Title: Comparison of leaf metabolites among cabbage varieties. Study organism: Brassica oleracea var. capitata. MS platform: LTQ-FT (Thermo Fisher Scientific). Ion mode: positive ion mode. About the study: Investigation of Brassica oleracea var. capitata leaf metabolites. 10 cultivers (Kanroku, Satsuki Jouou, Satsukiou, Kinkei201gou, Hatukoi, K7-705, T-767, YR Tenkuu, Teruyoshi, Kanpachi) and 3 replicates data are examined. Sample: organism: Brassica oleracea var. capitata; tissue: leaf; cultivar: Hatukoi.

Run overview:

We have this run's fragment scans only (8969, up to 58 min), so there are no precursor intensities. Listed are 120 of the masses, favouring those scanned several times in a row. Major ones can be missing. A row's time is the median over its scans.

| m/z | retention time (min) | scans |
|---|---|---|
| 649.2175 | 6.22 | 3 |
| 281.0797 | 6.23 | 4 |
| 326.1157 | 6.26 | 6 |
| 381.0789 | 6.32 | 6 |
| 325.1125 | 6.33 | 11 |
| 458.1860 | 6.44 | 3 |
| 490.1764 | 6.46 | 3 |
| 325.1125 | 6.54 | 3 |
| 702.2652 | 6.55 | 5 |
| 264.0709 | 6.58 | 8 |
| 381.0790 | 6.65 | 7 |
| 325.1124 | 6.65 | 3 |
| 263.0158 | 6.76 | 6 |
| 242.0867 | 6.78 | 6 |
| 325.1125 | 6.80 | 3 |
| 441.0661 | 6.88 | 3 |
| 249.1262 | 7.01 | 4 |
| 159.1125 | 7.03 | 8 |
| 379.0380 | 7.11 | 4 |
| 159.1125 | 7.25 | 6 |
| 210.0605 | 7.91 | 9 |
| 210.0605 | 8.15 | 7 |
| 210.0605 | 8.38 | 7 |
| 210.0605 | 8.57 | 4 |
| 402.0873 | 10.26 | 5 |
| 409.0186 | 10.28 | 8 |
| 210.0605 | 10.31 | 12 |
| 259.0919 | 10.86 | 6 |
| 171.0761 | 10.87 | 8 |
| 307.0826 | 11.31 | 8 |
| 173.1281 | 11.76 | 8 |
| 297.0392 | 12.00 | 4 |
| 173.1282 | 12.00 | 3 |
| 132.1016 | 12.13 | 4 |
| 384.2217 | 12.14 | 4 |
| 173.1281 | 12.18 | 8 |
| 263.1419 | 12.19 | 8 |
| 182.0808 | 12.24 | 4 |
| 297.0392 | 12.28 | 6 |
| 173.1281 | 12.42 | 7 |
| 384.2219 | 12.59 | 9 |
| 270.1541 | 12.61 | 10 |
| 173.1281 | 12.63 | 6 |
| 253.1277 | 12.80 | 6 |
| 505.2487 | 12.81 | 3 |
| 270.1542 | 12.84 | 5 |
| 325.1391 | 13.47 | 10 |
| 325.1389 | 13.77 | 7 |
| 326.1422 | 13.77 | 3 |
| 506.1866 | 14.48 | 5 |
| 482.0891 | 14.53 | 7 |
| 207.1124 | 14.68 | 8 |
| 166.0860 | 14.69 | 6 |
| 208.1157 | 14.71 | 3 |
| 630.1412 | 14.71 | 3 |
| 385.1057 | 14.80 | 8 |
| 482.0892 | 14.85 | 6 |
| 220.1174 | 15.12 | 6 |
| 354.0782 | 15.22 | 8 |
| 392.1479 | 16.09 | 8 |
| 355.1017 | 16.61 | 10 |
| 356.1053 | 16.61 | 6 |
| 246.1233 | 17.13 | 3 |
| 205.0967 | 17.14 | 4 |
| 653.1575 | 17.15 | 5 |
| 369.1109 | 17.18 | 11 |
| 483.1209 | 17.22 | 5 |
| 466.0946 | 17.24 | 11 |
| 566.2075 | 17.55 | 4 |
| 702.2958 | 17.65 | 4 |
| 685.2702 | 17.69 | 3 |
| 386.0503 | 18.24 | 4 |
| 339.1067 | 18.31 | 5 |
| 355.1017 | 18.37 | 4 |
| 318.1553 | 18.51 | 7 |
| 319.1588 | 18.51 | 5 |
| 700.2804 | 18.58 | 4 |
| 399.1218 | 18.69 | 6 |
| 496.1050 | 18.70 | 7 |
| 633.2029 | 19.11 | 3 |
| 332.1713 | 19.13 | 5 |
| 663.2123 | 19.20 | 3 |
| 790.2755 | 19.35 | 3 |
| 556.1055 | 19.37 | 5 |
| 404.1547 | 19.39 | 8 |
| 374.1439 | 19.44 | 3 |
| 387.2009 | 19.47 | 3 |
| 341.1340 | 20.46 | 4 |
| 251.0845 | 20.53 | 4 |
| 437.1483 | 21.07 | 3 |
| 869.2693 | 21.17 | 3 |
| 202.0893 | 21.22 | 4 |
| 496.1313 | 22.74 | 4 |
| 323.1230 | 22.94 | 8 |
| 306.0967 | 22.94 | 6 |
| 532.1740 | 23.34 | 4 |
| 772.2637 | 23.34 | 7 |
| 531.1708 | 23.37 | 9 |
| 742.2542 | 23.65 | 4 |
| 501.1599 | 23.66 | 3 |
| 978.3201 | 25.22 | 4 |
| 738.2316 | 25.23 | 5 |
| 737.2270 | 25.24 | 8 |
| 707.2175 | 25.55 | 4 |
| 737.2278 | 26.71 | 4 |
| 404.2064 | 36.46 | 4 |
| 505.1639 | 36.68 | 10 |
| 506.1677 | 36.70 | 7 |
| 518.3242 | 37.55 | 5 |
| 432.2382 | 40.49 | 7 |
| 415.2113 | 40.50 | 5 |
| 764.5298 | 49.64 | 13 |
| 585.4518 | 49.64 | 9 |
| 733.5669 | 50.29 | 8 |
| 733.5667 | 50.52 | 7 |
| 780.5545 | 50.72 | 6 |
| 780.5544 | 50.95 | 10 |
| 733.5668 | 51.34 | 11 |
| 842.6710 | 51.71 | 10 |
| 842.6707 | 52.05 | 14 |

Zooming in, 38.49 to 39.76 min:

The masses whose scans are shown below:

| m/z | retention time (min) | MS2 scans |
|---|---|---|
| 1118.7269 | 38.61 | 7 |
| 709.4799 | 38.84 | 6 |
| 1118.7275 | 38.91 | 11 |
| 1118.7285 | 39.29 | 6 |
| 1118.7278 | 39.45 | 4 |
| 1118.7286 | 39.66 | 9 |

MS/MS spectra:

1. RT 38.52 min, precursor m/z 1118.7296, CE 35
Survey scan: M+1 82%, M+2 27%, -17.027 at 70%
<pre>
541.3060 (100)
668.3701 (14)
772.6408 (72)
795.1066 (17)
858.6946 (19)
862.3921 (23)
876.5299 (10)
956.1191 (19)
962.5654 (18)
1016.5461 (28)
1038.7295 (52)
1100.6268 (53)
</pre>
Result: Ion formula probably C60H96N9O11+. Another ion of the same compound would help confirm this. Some main peaks are unassigned, so the spectrum may be mixed.

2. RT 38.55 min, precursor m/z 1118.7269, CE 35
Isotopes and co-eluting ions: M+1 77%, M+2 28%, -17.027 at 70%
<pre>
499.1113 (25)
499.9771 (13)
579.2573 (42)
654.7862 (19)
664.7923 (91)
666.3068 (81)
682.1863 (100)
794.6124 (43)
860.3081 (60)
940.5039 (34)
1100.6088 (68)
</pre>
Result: Ion formula probably C60H96N9O11+. Another ion of the same compound would help confirm this. Some main peaks are unassigned, so the spectrum may be mixed.

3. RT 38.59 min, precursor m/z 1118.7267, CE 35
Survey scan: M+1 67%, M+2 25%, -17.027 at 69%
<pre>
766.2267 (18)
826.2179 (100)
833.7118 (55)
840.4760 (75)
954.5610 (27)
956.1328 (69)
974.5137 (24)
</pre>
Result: Ion formula probably C60H96N9O11+. Another ion of the same compound would help confirm this. Some main peaks are unassigned, so the spectrum may be mixed.

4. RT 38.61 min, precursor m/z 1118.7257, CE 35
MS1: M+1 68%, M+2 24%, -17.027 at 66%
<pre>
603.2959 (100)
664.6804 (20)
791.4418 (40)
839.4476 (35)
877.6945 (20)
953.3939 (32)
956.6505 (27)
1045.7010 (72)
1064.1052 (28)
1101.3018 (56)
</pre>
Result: Ion formula probably C60H96N9O11+. Another ion of the same compound would help confirm this. Some main peaks are unassigned, so the spectrum may be mixed.

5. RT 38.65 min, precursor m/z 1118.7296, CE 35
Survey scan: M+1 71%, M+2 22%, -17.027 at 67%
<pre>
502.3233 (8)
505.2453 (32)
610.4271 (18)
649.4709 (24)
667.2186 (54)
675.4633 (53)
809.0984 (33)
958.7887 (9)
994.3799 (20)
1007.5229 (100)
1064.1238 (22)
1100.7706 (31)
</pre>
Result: Ion formula probably C60H96N9O11+. Another ion of the same compound would help confirm this. Some main peaks are unassigned, so the spectrum may be mixed.

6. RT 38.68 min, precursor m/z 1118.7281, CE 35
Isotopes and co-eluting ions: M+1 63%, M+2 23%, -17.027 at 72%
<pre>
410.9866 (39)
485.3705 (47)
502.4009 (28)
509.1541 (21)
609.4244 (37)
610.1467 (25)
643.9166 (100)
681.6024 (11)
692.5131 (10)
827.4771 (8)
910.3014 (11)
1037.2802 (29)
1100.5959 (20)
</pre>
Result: Ion formula probably C60H96N9O11+. Another ion of the same compound would help confirm this. Some main peaks are unassigned, so the spectrum may be mixed.

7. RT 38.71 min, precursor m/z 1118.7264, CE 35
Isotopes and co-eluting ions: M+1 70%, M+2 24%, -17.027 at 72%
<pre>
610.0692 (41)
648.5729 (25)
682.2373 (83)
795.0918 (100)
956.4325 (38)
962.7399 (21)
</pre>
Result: Ion formula probably C60H96N9O11+. Another ion of the same compound would help confirm this. Some main peaks are unassigned, so the spectrum may be mixed.

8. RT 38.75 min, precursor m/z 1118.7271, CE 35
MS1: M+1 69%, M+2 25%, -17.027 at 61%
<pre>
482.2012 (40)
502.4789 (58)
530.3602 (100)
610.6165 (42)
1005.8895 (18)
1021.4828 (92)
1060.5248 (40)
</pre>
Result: Ion formula probably C60H96N9O11+. Another ion of the same compound would help confirm this. Some main peaks are unassigned, so the spectrum may be mixed.

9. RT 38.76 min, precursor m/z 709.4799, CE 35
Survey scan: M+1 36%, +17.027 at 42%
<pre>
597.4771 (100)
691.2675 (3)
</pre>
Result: Ion formula probably C40H70O8P+. This scan alone may not settle the call.
Candidates for C40H69O8P [M+H]+, with the chance of each: CCC=CCC=CCC=CCCCCCCCCCC(=O)OC(COC(=O)CCCCCCCC=CCC=CCCC)COP(=O)(O)OC, p=0.11; CCC=CCC=CCC=CCC=CCCCCCCCCC(=O)OC(COC(=O)CCCCCCCC=CCCCC)COP(=O)(O)OC, p=0.07; CCC=CCC=CCC=CCCCCCCCC(=O)OC(COC(=O)CCCCCCCC=CCC=CCCCCC)COP(=O)(O)OC, p=0.07; CCC=CCC=CCC=CCC=CCCCCCCC(=O)OC(COC(=O)CCCCCCCC=CCCCCCC)COP(=O)(O)OC, p=0.06; CCC=CCC=CCC=CCCCCCC(=O)OC(COC(=O)CCCCCCCCCC=CCC=CCCCCC)COP(=O)(O)OC, p=0.05; other, p=0.64

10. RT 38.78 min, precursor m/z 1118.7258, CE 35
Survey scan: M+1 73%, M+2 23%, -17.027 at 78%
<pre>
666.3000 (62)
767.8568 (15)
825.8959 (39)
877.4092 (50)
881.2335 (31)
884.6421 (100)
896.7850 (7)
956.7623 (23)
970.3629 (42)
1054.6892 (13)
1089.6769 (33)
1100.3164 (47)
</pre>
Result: Ion formula probably C60H96N9O11+. Another ion of the same compound would help confirm this.

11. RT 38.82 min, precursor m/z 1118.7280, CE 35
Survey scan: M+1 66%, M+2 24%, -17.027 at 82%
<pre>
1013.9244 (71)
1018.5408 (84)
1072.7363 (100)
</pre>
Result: Ion formula probably C60H96N9O11+. Another ion of the same compound would help confirm this. Some main peaks are unassigned, so the spectrum may be mixed.

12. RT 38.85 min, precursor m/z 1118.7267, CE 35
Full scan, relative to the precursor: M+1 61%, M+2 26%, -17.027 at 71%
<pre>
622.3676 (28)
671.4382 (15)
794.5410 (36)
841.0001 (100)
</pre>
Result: Ion formula probably C60H96N9O11+. Another ion of the same compound would help confirm this. Some main peaks are unassigned, so the spectrum may be mixed.

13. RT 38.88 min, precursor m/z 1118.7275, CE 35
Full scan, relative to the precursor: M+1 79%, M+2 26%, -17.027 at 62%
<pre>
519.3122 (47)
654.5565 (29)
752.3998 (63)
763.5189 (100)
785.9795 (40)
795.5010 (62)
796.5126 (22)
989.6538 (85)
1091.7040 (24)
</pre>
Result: Ion formula probably C60H96N9O11+. Another ion of the same compound would help confirm this.
Peak assignments: 1091.7040 = C59H95N8O11+ loss of HCN

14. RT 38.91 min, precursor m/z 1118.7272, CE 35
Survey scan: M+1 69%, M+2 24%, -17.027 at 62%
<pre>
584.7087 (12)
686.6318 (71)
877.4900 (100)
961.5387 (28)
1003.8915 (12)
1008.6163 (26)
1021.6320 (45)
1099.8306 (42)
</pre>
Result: Ion formula probably C60H96N9O11+. Another ion of the same compound would help confirm this.
Peak assignments: 961.5387 = C50H73N8O11+

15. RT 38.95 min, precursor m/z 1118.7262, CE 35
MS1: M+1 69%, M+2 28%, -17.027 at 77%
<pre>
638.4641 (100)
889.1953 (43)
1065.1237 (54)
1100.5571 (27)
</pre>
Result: Ion formula probably C60H96N9O11+. Another ion of the same compound would help confirm this. Some main peaks are unassigned, so the spectrum may be mixed.

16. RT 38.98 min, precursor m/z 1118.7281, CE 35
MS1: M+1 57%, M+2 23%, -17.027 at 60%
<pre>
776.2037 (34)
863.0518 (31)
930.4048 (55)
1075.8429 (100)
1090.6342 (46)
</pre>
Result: Ion formula probably C60H96N9O11+. Another ion of the same compound would help confirm this. Some main peaks are unassigned, so the spectrum may be mixed.

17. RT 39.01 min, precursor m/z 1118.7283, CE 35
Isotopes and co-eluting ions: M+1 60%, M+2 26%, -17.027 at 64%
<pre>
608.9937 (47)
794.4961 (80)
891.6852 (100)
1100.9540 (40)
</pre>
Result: Ion formula probably C60H96N9O11+. Another ion of the same compound would help confirm this.

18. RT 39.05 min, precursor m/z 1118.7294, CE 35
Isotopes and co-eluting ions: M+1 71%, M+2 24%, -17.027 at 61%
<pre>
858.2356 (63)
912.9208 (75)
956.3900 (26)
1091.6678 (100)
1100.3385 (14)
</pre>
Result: Ion formula probably C60H96N9O11+. Another ion of the same compound would help confirm this. Some main peaks are unassigned, so the spectrum may be mixed.

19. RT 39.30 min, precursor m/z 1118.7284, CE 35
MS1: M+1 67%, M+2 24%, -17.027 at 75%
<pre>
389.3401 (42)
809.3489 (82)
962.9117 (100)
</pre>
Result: Ion formula probably C60H96N9O11+. Another ion of the same compound would help confirm this. Some main peaks are unassigned, so the spectrum may be mixed.

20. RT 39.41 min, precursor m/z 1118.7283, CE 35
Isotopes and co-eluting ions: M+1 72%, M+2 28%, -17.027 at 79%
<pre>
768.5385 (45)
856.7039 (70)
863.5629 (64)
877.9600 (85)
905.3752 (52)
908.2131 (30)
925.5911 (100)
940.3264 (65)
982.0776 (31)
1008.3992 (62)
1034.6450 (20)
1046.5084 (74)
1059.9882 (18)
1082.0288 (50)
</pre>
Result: Ion formula probably C60H96N9O11+. Another ion of the same compound would help confirm this. Some main peaks are unassigned, so the spectrum may be mixed.

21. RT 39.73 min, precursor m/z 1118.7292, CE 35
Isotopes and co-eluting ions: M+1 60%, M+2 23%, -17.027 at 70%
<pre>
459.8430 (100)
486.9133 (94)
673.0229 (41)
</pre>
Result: Ion formula probably C60H96N9O11+. Another ion of the same compound would help confirm this. Some main peaks are unassigned, so the spectrum may be mixed.

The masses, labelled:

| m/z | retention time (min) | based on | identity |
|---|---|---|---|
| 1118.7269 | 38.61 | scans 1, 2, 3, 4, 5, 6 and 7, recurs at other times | tentatively C60H96N9O11+ (the spectrum may be mixed) (perhaps background, or a peak's tail) |
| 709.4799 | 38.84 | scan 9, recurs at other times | tentatively C40H70O8P+ (perhaps background, or a peak's tail) |
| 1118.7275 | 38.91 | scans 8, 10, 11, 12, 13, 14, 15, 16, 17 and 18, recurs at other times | tentatively C60H96N9O11+ (the spectrum may be mixed) (perhaps background, or a peak's tail) |
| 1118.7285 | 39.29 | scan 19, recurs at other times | tentatively C60H96N9O11+ (the spectrum may be mixed) (perhaps background, or a peak's tail) |
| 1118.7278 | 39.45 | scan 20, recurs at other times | tentatively C60H96N9O11+ (the spectrum may be mixed) (perhaps background, or a peak's tail) |
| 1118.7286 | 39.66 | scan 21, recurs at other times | tentatively C60H96N9O11+ (the spectrum may be mixed) (perhaps background, or a peak's tail) |